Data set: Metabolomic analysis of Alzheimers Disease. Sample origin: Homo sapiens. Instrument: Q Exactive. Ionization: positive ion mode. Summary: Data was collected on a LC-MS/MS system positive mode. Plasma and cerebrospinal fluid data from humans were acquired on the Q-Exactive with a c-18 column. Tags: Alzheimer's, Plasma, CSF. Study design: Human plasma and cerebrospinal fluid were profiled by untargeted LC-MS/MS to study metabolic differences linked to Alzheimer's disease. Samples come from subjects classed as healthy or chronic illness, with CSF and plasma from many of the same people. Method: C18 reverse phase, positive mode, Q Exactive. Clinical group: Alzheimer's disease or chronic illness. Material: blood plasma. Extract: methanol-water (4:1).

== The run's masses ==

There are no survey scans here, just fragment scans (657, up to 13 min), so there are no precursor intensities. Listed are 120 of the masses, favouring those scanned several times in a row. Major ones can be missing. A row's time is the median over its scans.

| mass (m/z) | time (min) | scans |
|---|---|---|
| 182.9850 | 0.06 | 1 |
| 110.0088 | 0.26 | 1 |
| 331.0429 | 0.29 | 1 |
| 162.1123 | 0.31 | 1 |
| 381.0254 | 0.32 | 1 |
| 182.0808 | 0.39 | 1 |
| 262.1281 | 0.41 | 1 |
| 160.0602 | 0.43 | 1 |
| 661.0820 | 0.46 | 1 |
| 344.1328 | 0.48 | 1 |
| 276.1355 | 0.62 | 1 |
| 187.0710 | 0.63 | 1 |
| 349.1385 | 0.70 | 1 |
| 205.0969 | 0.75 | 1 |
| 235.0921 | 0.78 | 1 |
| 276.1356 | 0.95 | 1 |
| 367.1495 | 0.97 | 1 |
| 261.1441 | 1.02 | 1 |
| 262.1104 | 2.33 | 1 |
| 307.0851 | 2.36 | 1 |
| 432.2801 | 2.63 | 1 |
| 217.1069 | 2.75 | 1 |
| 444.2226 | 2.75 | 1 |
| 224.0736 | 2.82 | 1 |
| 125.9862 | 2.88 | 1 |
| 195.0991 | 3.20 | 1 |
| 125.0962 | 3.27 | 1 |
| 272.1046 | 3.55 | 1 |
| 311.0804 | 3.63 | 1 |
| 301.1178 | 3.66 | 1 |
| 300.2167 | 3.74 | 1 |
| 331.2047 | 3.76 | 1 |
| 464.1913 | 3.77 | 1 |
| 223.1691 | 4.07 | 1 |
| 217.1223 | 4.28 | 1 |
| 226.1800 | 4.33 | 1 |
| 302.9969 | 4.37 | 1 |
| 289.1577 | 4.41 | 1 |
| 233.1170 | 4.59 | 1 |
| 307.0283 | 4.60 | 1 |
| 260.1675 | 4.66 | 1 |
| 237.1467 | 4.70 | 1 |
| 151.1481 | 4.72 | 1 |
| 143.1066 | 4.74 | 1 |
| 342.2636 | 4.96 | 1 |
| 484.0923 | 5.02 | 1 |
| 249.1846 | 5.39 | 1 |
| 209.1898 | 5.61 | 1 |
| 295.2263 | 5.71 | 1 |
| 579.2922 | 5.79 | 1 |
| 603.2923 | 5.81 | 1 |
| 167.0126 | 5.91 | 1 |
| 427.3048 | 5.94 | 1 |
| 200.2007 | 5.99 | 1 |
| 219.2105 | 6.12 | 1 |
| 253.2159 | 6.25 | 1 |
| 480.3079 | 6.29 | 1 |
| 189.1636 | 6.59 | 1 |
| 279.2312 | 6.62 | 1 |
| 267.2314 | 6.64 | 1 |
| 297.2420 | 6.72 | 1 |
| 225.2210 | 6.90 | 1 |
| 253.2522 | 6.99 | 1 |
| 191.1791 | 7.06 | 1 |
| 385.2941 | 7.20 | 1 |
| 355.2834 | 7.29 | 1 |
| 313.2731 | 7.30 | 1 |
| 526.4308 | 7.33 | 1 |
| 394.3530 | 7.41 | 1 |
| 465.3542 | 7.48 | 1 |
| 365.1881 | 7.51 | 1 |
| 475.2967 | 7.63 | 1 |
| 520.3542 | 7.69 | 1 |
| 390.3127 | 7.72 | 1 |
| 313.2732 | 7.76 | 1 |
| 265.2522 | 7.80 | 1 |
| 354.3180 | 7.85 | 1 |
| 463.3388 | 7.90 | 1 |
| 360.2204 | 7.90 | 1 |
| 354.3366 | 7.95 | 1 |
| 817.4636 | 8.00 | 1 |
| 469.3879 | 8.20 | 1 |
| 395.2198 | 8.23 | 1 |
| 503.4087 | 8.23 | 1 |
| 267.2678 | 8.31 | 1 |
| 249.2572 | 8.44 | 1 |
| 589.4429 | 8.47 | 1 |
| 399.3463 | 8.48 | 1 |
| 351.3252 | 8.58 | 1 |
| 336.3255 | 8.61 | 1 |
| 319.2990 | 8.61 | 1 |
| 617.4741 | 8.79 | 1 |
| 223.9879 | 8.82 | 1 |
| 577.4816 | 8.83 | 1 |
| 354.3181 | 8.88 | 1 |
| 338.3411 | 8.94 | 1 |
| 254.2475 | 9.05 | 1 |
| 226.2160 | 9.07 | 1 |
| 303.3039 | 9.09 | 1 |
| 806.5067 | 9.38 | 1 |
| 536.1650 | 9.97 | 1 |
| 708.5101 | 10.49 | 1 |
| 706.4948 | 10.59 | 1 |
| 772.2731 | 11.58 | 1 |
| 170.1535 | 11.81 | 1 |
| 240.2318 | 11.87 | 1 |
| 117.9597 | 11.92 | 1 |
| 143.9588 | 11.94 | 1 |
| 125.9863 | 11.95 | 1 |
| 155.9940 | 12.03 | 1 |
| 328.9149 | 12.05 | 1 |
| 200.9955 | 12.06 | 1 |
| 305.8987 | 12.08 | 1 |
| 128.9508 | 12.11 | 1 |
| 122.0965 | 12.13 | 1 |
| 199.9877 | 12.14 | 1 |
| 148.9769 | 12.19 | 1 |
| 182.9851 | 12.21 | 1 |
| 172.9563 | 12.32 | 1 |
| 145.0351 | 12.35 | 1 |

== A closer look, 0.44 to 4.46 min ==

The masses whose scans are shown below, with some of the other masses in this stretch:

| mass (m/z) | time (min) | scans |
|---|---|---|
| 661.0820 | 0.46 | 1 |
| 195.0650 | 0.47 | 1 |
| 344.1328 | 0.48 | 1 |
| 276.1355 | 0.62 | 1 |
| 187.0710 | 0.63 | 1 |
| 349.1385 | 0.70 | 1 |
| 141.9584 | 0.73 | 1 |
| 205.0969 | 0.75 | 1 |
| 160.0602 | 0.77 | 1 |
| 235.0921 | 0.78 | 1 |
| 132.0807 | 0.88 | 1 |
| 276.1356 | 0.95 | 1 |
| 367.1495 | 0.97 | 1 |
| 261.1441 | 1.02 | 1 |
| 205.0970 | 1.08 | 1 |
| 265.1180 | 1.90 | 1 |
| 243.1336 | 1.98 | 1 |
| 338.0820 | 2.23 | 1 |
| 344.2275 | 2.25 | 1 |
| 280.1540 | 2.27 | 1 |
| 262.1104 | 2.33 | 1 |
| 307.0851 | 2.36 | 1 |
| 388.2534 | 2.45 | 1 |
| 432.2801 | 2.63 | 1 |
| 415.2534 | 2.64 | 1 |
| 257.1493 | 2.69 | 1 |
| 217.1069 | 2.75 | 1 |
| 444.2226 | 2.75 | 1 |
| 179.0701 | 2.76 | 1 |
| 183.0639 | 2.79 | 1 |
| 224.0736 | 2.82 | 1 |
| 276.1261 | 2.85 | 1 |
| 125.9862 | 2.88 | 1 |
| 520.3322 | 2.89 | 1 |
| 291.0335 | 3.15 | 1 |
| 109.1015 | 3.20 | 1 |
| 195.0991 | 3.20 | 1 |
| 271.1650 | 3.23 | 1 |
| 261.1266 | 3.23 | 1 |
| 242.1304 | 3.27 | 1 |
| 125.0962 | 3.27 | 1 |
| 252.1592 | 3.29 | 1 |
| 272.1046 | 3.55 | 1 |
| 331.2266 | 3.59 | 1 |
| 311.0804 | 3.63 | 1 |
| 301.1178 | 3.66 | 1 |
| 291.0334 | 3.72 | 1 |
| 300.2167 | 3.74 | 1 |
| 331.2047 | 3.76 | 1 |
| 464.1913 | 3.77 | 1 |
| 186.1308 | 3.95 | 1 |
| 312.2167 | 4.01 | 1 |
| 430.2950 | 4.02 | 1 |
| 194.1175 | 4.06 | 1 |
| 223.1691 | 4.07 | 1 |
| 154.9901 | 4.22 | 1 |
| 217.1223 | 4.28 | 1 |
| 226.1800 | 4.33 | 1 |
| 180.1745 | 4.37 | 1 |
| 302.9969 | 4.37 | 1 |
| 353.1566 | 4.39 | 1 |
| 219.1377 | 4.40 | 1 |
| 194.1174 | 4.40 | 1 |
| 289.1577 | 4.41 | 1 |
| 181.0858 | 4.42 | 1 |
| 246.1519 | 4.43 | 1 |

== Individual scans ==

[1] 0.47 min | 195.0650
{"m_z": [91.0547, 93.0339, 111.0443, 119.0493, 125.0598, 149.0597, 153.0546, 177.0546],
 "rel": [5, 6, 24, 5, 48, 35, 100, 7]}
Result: Ion formula C10H11O4+; adduct and structure open. Confidence 1.00.
Peak assignments: 91.0547 C7H7+; 93.0339 C6H5O+; 111.0443 C6H7O2+ loss of C4H4O2; 119.0493 C8H7O+ loss of C2H4O3; 125.0598 C7H9O2+ loss of C3H2O2; 149.0597 C9H9O2+ loss of CH2O2; 153.0546 C8H9O3+ loss of C2H2O; 177.0546 C10H9O3+ loss of H2O

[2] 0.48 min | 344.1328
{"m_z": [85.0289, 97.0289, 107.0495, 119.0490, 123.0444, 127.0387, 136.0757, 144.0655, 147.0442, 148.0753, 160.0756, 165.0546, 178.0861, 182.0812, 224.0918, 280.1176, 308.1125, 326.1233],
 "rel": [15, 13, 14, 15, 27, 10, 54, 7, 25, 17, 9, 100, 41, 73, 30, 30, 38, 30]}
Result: C15H22NO8+; most likely C15H21NO8 as [M+H]+. No structure assigned. Confidence 0.99. Likely class: Carboxylic acids and derivatives.
Peak assignments: 85.0289 C4H5O2+; 97.0289 C5H5O2+; 107.0495 C7H7O+; 119.0490 C8H7O+; 123.0444 C7H7O2+; 127.0387 C6H7O3+; 136.0757 C8H10NO+; 144.0655 C6H10NO3+; 147.0442 C9H7O2+; 148.0753 C9H10NO+; 160.0756 C10H10NO+; 165.0546 C9H9O3+; 178.0861 C10H12NO2+; 182.0812 C9H12NO3+; 224.0918 C11H14NO4+; 280.1176 C14H18NO5+ loss of CH2O2 + H2O; 326.1233 C15H20NO7+ loss of H2O
Possible structures for C15H21NO8 [M+H]+ (probability): 0.10 O=C(O)C(Cc1ccc(O)cc1)NC1OC(CO)C(O)C(O)C1O; 0.08 N-Fructosyl tyrosine, O=C(O)C(Cc1ccc(O)cc1)NCC1(O)OC(CO)C(O)C1O; 0.08 N-(1-deoxy-fructopyranos-1-yl)-tyrosine betaine, O=C(O)C(Cc1ccc(O)cc1)NCC1(O)OCC(O)C(O)C1O; 0.05 O=C(O)C(Cc1ccc(O)cc1)NC1(CO)OC(CO)C(O)C1O; 0.03 O=CC(NC(Cc1ccc(O)cc1)C(=O)O)C(O)C(O)C(O)CO (in silico); 0.66 other

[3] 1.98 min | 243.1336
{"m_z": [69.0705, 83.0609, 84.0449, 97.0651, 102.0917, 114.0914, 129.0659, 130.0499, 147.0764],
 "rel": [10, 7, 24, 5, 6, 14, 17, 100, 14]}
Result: C11H19N2O4+; most likely C11H18N2O4 as [M+H]+. No structure assigned. Confidence 0.74. Likely class: Carboxylic acids and derivatives.
Peak assignments: 69.0705 C5H9+; 83.0609 C4H7N2+; 84.0449 C4H6NO+; 97.0651 C6H9O+; 102.0917 C5H12NO+; 114.0914 C6H12NO+; 129.0659 C5H9N2O2+; 130.0499 C5H8NO3+; 147.0764 C5H11N2O3+ loss of C6H8O

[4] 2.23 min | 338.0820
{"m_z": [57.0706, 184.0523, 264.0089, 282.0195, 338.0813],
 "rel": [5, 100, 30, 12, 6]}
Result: C13H21ClNO5S+; most likely C13H20ClNO5S as [M+H]+. No structure assigned. Confidence 0.97.
Peak assignments: 57.0706 C4H9+; 184.0523 C9H11ClNO+; 264.0089 C9H11ClNO4S+ loss of C4H10O; 282.0195 C9H13ClNO5S+ loss of C4H8; 338.0813 precursor

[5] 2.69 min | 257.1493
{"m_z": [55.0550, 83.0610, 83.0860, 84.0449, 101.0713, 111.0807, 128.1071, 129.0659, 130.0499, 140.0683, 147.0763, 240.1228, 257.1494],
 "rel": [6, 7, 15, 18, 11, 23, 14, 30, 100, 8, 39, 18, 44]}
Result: C12H21N2O4+; most likely C12H20N2O4 as [M+H]+. No structure assigned. Confidence 0.74. Likely class: Carboxylic acids and derivatives.
Peak assignments: 55.0550 C4H7+; 83.0610 C4H7N2+; 83.0860 C6H11+; 84.0449 C4H6NO+; 101.0713 C4H9N2O+; 111.0807 C7H11O+; 128.1071 C7H14NO+; 129.0659 C5H9N2O2+; 130.0499 C5H8NO3+; 147.0763 C5H11N2O3+; 240.1228 C12H18NO4+ loss of NH3; 257.1494 precursor
Possible structures for C12H20N2O4 [M+H]+ (probability): 0.17 N(2)-[(2E)-3-methylhex-2-enoyl]-glutamine, CCCC(C)=CC(=O)NC(CCC(N)=O)C(=O)O; 0.06 5-amino-2-(hept-2-enoylamino)-5-oxopentanoic acid, CCCCC=CC(=O)NC(CCC(N)=O)C(=O)O (in silico); 0.77 other

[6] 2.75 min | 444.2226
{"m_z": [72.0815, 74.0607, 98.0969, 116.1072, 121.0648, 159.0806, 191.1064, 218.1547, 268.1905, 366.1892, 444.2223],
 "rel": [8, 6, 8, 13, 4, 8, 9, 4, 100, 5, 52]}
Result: C21H34NO9+; most likely C21H33NO9 as [M+H]+. No structure assigned. Confidence 0.96.
Peak assignments: 72.0815 C4H10N+; 74.0607 C3H8NO+; 98.0969 C6H12N+; 116.1072 C6H14NO+; 121.0648 C8H9O+; 159.0806 C11H11O+; 191.1064 C12H15O2+; 218.1547 C14H20NO+; 268.1905 C15H26NO3+; 444.2223 precursor
Possible structures for C21H33NO9 [M+H]+ (probability): 0.22 COCCc1ccc(OCC(CNC(C)C)OC2OC(C(=O)O)C(O)C(O)C2O)cc1 (in silico); 0.78 other

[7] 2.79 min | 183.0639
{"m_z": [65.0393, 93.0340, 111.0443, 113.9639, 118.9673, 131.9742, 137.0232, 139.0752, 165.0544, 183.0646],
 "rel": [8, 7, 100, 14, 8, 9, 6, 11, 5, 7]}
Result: Precursor loses CO2 to 139.0752. Low-mass fragments fit 137.0232 C7H5O3+, 111.0443 C6H7O2+, 93.0340 C6H5O+.

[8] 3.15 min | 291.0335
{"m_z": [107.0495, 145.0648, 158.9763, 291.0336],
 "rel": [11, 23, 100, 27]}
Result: Tentative composition C16H13Cl2O+. Confidence 0.89.
Peak assignments: 107.0495 C7H7O+; 145.0648 C10H9O+; 158.9763 C7H5Cl2+; 291.0336 precursor

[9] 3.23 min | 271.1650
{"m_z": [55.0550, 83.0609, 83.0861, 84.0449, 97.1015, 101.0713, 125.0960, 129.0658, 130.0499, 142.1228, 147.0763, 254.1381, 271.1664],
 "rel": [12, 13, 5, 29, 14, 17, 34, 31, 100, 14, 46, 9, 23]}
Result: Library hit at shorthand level: FA 8:1 amide of glutamine | C13H22N2O4 | [M+H]+.
Peak assignments: 55.0550 C4H7+; 83.0609 C4H7N2+; 83.0861 C6H11+; 84.0449 C4H6NO+; 97.1015 C7H13+; 101.0713 C4H9N2O+; 125.0960 C8H13O+; 129.0658 C5H9N2O2+; 130.0499 C5H8NO3+; 142.1228 C8H16NO+; 147.0763 C5H11N2O3+; 271.1664 precursor

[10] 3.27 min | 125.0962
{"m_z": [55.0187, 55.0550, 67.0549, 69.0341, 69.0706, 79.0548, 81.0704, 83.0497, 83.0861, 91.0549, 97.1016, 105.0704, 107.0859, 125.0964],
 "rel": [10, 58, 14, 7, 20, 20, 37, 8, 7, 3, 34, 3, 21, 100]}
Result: Ion formula C8H13O+; adduct and structure open. Possibly formed in the source. Confidence 1.00.
Peak assignments: 55.0187 C3H3O+ loss of C5H10; 55.0550 C4H7+ loss of C4H6O; 67.0549 C5H7+ loss of C3H6O; 69.0341 C4H5O+ loss of C4H8; 69.0706 C5H9+ loss of C3H4O; 79.0548 C6H7+ loss of C2H6O; 81.0704 C6H9+ loss of C2H4O; 83.0497 C5H7O+ loss of C3H6; 83.0861 C6H11+ loss of C2H2O; 91.0549 C7H7+; 97.1016 C7H13+ loss of CO; 107.0859 C8H11+ loss of H2O; 125.0964 precursor

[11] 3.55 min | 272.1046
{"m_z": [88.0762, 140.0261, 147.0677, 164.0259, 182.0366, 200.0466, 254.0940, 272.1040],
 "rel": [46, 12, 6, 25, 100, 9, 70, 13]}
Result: C13H19ClNO3+; most likely C13H18ClNO3 as [M+H]+. No structure assigned. Confidence 0.93.
Peak assignments: 88.0762 C4H10NO+; 140.0261 C7H7ClN+; 182.0366 C9H9ClNO+ loss of C4H10O2; 254.0940 C13H17ClNO2+ loss of H2O; 272.1040 precursor

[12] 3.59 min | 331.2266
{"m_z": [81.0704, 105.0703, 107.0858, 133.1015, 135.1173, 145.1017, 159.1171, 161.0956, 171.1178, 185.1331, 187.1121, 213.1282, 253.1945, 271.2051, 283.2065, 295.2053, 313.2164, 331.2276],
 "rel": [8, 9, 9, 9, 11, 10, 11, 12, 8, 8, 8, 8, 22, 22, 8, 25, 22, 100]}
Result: Ion formula C21H31O3+; adduct and structure open. Confidence 1.00.
Peak assignments: 81.0704 C6H9+; 105.0703 C8H9+; 107.0858 C8H11+; 133.1015 C10H13+; 135.1173 C10H15+; 145.1017 C11H13+; 159.1171 C12H15+; 161.0956 C11H13O+; 171.1178 C13H15+; 185.1331 C14H17+; 187.1121 C13H15O+; 213.1282 C15H17O+; 283.2065 C20H27O+ loss of CH4O2; 295.2053 C21H27O+ loss of 2 H2O; 313.2164 C21H29O2+ loss of H2O; 331.2276 precursor
Possible structures for C21H30O3 [M+H]+ (probability): 0.10 CC(=O)OC1CCC2(C)C(CCC3C4=CCC(=O)C4(C)CCC32)C1; 0.07 CC(=O)OC1CCC2(C)C(CCC3C4=CC(=O)CC4(C)CCC32)C1; 0.05 CC(=O)OC1CCC2(C)C(CCC3C4CCC(=O)C(C)=C4CC32)C1; 0.04 CC(=O)OC1CCC2(C)C3=CC(=O)C4(C)CCCC4C3CCC2C1; 0.74 other

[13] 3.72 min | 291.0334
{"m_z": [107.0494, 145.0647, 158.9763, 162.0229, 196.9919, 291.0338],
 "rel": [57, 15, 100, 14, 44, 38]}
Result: Tentative composition C16H13Cl2O+. Confidence 0.89.
Peak assignments: 107.0494 C7H7O+; 145.0647 C10H9O+; 158.9763 C7H5Cl2+; 162.0229 C10H7Cl+•; 196.9919 C10H7Cl2+ loss of C6H6O; 291.0338 precursor

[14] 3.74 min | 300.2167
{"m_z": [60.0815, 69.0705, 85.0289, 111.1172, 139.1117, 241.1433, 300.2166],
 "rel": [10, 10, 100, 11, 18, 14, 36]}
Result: CAR 9:1, C16H29NO4, [M+H]+; acylcarnitine by its class-specific fragments. The chain is known only by its carbons and double bonds.
Peak assignments: 60.0815 C3H10N+; 69.0705 C5H9+; 85.0289 C4H5O2+; 111.1172 C8H15+; 139.1117 C9H15O+; 241.1433 C13H21O4+ loss of C3H9N; 300.2166 precursor

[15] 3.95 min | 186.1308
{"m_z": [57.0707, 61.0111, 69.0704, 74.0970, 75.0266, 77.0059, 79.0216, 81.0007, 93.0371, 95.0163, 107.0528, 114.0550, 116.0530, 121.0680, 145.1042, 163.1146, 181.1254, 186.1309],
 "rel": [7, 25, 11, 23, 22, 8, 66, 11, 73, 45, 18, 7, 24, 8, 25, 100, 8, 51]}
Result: Tentative composition C10H20NS+. Possibly formed in the source.

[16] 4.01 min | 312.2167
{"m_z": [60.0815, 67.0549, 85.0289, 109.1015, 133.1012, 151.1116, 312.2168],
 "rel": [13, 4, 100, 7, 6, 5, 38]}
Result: Lipid: CAR 10:2 (C17H29NO4, [M+H]+).
Peak assignments: 60.0815 C3H10N+; 67.0549 C5H7+; 85.0289 C4H5O2+; 109.1015 C8H13+; 133.1012 C10H13+; 151.1116 C10H15O+; 312.2168 precursor

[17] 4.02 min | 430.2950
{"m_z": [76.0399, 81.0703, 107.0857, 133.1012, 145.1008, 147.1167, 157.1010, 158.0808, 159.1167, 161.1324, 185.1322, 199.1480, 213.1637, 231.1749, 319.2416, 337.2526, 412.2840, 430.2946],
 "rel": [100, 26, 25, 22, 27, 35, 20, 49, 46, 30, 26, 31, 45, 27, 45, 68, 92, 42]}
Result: Likely glycocholic acid, CC(CCC(=O)NCC(=O)O)C1CCC2C3C(O)CC4CC(O)CCC4(C)C3CC(O)C12C (C26H43NO6, [M+H-2H2O]+). Confidence 0.85. Likely class: Steroids and steroid derivatives.
Peak assignments: 76.0399 C2H6NO2+; 81.0703 C6H9+; 107.0857 C8H11+; 133.1012 C10H13+; 145.1008 C11H13+; 147.1167 C11H15+; 157.1010 C12H13+; 158.0808 C7H12NO3+; 159.1167 C12H15+; 161.1324 C12H17+; 185.1322 C14H17+; 199.1480 C15H19+; 213.1637 C16H21+; 231.1749 C16H23O+; 337.2526 C24H33O+ loss of C2H7NO3; 430.2946 precursor
Possible structures for C26H43NO6 [M+H-2H2O]+ (probability): 0.85 glycocholic acid, CC(CCC(=O)NCC(=O)O)C1CCC2C3C(O)CC4CC(O)CCC4(C)C3CC(O)C12C; 0.15 other

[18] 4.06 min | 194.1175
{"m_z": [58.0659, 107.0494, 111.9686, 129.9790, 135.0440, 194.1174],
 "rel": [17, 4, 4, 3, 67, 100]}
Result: [M]+ of C11H16NO2; best candidate, uncertain: (4-carboxyphenyl)methyl-trimethylazanium, C[N+](C)(C)Cc1ccc(C(=O)O)cc1. Confidence 0.58.
Peak assignments: 58.0659 C3H8N+; 107.0494 C7H7O+ loss of C4H9NO; 135.0440 C8H7O2+ loss of C3H9N; 194.1174 precursor
Possible structures for C11H16NO2 [M]+ (probability): 0.58 (4-carboxyphenyl)methyl-trimethylazanium, C[N+](C)(C)Cc1ccc(C(=O)O)cc1; 0.06 (3-carboxyphenyl)methyl-trimethylazanium, C[N+](C)(C)Cc1cccc(C(=O)O)c1; 0.36 other

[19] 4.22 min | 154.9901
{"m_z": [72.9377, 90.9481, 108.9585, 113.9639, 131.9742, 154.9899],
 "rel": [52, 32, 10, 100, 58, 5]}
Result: Reads as inorganic or metal-containing ion. Confidence 0.80.

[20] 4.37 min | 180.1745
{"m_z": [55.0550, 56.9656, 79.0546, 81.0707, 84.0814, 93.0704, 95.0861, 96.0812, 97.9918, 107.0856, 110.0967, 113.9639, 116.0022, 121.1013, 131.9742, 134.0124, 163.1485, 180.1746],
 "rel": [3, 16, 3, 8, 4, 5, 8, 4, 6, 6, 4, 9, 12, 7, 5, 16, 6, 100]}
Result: Ion formula C12H22N+; adduct and structure open. Possibly formed in the source. Confidence 0.97.
Peak assignments: 55.0550 C4H7+; 79.0546 C6H7+; 81.0707 C6H9+ loss of C6H13N; 84.0814 C5H10N+ loss of C7H12; 93.0704 C7H9+ loss of C5H13N; 95.0861 C7H11+ loss of C5H11N; 96.0812 C6H10N+ loss of C6H12; 107.0856 C8H11+ loss of C4H11N; 110.0967 C7H12N+ loss of C5H10; 121.1013 C9H13+ loss of C3H9N; 163.1485 C12H19+ loss of NH3; 180.1746 precursor

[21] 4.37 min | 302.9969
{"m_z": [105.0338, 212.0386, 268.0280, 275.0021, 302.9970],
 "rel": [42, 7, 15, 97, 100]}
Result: C16H9Cl2O2+; most likely C16H8Cl2O2 as [M+H]+. No structure assigned. Confidence 0.78.
Peak assignments: 105.0338 C7H5O+; 275.0021 C15H9Cl2O+ loss of CO; 302.9970 precursor
Possible structures for C16H8Cl2O2 [M+H]+ (probability): 0.08 2-(3,4-dichlorophenyl)naphthalene-1,4-dione, O=C1C=C(c2ccc(Cl)c(Cl)c2)C(=O)c2ccccc21; 0.05 O=C1C=C(c2ccc(Cl)cc2Cl)C(=O)c2ccccc21 (in silico); 0.04 2-(2,5-dichlorophenyl)naphthalene-1,4-dione, O=C1C=C(c2cc(Cl)ccc2Cl)C(=O)c2ccccc21; 0.03 O=C1C=C(c2c(Cl)cccc2Cl)C(=O)c2ccccc21 (in silico); 0.03 O=C1C=C(c2cccc(Cl)c2Cl)C(=O)c2ccccc21 (in silico); 0.77 other

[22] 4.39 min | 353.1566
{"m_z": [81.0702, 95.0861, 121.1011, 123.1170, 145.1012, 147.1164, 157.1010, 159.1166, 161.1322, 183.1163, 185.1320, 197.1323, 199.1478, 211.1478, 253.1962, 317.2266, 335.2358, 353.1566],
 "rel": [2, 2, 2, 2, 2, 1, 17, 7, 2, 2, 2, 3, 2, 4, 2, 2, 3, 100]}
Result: C16H26NaO7+; most likely C16H26O7 as [M+Na]+. No structure assigned. This ion alone may not settle the call. Confidence 0.82.
Peak assignments: 81.0702 C6H9+; 95.0861 C7H11+; 121.1011 C9H13+; 123.1170 C9H15+; 145.1012 C11H13+; 147.1164 C11H15+; 157.1010 C12H13+; 159.1166 C12H15+; 161.1322 C12H17+; 183.1163 C14H15+; 185.1320 C14H17+; 197.1323 C15H17+; 199.1478 C15H19+; 353.1566 precursor

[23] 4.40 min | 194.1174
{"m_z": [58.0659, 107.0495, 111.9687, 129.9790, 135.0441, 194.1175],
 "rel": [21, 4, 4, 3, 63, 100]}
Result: [M]+ of C11H16NO2; best candidate, uncertain: (4-carboxyphenyl)methyl-trimethylazanium, C[N+](C)(C)Cc1ccc(C(=O)O)cc1. Confidence 0.58.
Peak assignments: 58.0659 C3H8N+; 107.0495 C7H7O+ loss of C4H9NO; 135.0441 C8H7O2+ loss of C3H9N; 194.1175 precursor
Possible structures for C11H16NO2 [M]+ (probability): 0.58 (4-carboxyphenyl)methyl-trimethylazanium, C[N+](C)(C)Cc1ccc(C(=O)O)cc1; 0.06 (3-carboxyphenyl)methyl-trimethylazanium, C[N+](C)(C)Cc1cccc(C(=O)O)c1; 0.36 other

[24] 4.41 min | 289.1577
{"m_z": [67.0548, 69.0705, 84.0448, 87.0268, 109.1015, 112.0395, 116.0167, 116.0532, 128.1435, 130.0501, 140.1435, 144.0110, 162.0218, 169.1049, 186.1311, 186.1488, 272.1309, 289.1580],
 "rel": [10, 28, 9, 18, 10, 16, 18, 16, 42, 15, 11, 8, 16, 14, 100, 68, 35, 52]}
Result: [M+H]+ of C13H24N2O3S; a weak lead is 2-[(2-heptyl-1,3-thiazolidine-4-carbonyl)amino]acetic acid, CCCCCCCC1NC(C(=O)NCC(=O)O)CS1 or something close to it. Confidence 0.63. Likely class: Carboxylic acids and derivatives.
Peak assignments: 67.0548 C5H7+; 69.0705 C5H9+; 84.0448 C4H6NO+; 87.0268 C4H7S+; 109.1015 C8H13+; 112.0395 C5H6NO2+; 116.0167 C4H6NOS+; 116.0532 C5H10NS+; 128.1435 C8H18N+; 130.0501 C5H8NO3+; 140.1435 C9H18N+; 144.0110 C5H6NO2S+; 162.0218 C5H8NO3S+; 169.1049 C10H17S+; 186.1311 C10H20NS+; 186.1488 C10H20NO2+; 289.1580 precursor

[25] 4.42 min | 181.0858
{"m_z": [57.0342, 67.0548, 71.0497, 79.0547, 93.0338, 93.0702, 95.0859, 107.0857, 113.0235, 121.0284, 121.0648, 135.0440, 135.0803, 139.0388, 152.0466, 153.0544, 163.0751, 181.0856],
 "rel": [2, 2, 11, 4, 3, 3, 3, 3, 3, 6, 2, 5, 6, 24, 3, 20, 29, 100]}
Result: C10H13O3+; most likely C10H12O3 as [M+H]+. No structure assigned. Confidence 0.81.
Peak assignments: 57.0342 C3H5O+; 67.0548 C5H7+; 71.0497 C4H7O+; 79.0547 C6H7+; 93.0338 C6H5O+ loss of C4H8O2; 93.0702 C7H9+ loss of C3H4O3; 95.0859 C7H11+ loss of C3H2O3; 107.0857 C8H11+ loss of C2H2O3; 113.0235 C5H5O3+ loss of C5H8; 121.0284 C7H5O2+ loss of C3H8O; 121.0648 C8H9O+ loss of C2H4O2; 135.0440 C8H7O2+ loss of C2H6O; 135.0803 C9H11O+ loss of CH2O2; 139.0388 C7H7O3+ loss of C3H6; 153.0544 C8H9O3+ loss of C2H4; 163.0751 C10H11O2+ loss of H2O; 181.0856 precursor
Possible structures for C10H12O3 [M+H]+ (probability): 0.07 1-(2,4-Dihydroxyphenyl)-1-butanone, CCCC(=O)c1ccc(O)cc1O; 0.05 4-hydroxy-6-[(E)-pent-1-enyl]pyran-2-one, CCCC=Cc1cc(O)cc(=O)o1; 0.88 other

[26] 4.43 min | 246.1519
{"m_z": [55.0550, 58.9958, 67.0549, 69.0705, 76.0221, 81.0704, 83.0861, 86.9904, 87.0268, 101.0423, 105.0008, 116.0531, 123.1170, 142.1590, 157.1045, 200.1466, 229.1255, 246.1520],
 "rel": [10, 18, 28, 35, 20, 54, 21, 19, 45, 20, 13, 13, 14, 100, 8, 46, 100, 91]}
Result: Likely 2-octyl-1,3-thiazolidine-4-carboxylic acid, CCCCCCCCC1NC(C(=O)O)CS1 (C12H23NO2S, [M+H]+). Confidence 0.70. Likely class: Carboxylic acids and derivatives.
Peak assignments: 55.0550 C4H7+; 58.9958 C2H3S+; 67.0549 C5H7+; 69.0705 C5H9+; 76.0221 C2H6NS+; 81.0704 C6H9+; 83.0861 C6H11+; 86.9904 C3H3OS+; 87.0268 C4H7S+; 101.0423 C5H9S+; 105.0008 C3H5O2S+; 116.0531 C5H10NS+; 123.1170 C9H15+; 142.1590 C9H20N+; 157.1045 C9H17S+ loss of C3H7NO2; 200.1466 C11H22NS+ loss of CH2O2; 229.1255 C12H21O2S+ loss of NH3; 246.1520 precursor
Possible structures for C12H23NO2S [M+H]+ (probability): 0.70 2-octyl-1,3-thiazolidine-4-carboxylic acid, CCCCCCCCC1NC(C(=O)O)CS1; 0.30 other

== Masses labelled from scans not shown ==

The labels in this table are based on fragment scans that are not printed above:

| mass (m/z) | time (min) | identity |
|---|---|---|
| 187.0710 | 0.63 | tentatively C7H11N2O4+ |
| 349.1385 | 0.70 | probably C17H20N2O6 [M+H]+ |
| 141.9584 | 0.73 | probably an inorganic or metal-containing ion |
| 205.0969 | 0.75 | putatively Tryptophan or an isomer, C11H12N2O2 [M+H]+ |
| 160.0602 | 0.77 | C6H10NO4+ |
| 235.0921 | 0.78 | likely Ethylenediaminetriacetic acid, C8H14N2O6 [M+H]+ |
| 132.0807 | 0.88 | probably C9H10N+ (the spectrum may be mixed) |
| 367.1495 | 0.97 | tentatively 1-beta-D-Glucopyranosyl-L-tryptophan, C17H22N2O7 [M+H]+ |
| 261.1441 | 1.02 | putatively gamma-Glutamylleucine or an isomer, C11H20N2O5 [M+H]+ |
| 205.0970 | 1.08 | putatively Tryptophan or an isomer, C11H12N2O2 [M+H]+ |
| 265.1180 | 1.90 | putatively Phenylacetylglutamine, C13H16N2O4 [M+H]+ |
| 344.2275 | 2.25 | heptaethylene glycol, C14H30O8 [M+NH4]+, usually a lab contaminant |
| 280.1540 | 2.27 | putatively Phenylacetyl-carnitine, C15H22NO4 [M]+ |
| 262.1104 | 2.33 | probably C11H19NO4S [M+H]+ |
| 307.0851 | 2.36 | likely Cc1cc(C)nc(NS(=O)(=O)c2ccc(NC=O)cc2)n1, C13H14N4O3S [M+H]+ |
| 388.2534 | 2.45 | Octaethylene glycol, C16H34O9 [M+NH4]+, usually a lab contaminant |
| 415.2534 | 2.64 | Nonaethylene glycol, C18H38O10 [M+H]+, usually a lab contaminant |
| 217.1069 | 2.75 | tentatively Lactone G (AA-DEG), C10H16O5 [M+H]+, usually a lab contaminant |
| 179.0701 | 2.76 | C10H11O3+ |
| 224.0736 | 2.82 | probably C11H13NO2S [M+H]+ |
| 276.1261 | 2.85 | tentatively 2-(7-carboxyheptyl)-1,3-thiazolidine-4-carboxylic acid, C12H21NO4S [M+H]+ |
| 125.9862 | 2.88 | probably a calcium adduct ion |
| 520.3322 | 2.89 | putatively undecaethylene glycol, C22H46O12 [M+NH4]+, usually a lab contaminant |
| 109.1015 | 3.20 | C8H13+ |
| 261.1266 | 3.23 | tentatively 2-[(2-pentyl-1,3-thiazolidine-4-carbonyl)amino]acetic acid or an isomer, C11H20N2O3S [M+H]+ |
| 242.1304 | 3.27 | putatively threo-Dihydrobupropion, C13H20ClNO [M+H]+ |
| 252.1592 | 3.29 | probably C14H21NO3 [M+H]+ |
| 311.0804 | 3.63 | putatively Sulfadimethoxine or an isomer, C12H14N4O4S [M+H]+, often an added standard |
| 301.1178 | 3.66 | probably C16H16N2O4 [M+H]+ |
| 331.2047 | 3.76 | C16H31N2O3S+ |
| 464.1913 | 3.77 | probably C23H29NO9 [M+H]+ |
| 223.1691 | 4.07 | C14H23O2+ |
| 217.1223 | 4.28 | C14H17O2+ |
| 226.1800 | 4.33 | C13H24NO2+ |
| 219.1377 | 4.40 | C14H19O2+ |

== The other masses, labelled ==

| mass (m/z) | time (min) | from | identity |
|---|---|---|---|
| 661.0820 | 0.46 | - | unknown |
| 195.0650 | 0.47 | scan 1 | C10H11O4+ |
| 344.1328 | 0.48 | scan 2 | probably C15H21NO8 [M+H]+ |
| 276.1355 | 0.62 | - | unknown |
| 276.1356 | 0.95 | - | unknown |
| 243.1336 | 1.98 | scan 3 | probably C11H18N2O4 [M+H]+ |
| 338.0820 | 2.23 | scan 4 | probably C13H20ClNO5S [M+H]+ |
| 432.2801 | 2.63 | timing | probably [M+NH4]+ of the molecule that gives 415.2534 (Nonaethylene glycol), usually a lab contaminant |
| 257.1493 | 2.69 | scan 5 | probably C12H20N2O4 [M+H]+ |
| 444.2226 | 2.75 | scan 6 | probably C21H33NO9 [M+H]+ |
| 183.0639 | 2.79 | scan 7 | unknown |
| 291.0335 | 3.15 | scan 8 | tentatively C16H13Cl2O+ |
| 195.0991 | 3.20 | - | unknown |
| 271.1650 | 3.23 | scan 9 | putatively FA 8:1 amide of glutamine, C13H22N2O4 [M+H]+ |
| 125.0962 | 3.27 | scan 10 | C8H13O+ |
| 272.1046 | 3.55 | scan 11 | probably C13H18ClNO3 [M+H]+ |
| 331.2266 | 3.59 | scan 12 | C21H31O3+ |
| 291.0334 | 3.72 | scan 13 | tentatively C16H13Cl2O+ |
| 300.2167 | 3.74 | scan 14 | CAR 9:1, C16H29NO4 [M+H]+ |
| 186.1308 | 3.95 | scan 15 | tentatively C10H20NS+ |
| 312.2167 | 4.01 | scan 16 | CAR 10:2, C17H29NO4 [M+H]+ |
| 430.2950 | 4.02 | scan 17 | likely glycocholic acid, C26H43NO6 [M+H-2H2O]+ |
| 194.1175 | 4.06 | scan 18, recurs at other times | tentatively (4-carboxyphenyl)methyl-trimethylazanium, C11H16NO2 [M]+, usually a lab contaminant (perhaps background, or a peak's tail) |
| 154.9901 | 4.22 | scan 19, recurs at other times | probably an inorganic or metal-containing ion (perhaps background, or a peak's tail) |
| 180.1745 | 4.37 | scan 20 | probably C12H22N+ |
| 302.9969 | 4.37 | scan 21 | probably C16H8Cl2O2 [M+H]+ |
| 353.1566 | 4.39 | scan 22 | probably C16H26O7 [M+Na]+ |
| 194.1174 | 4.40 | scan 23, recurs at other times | tentatively (4-carboxyphenyl)methyl-trimethylazanium, C11H16NO2 [M]+, usually a lab contaminant (perhaps background, or a peak's tail) |
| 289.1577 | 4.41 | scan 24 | tentatively 2-[(2-heptyl-1,3-thiazolidine-4-carbonyl)amino]acetic acid or an isomer, C13H24N2O3S [M+H]+ |
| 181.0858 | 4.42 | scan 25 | probably C10H12O3 [M+H]+ |
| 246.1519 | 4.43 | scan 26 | likely 2-octyl-1,3-thiazolidine-4-carboxylic acid, C12H23NO2S [M+H]+ |

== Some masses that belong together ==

- At 2.64 min, 2 masses probably come from one molecule, Nonaethylene glycol (C18H38O10), usually a lab contaminant: 415.2534 [M+H]+ and 432.2801 [M+NH4]+.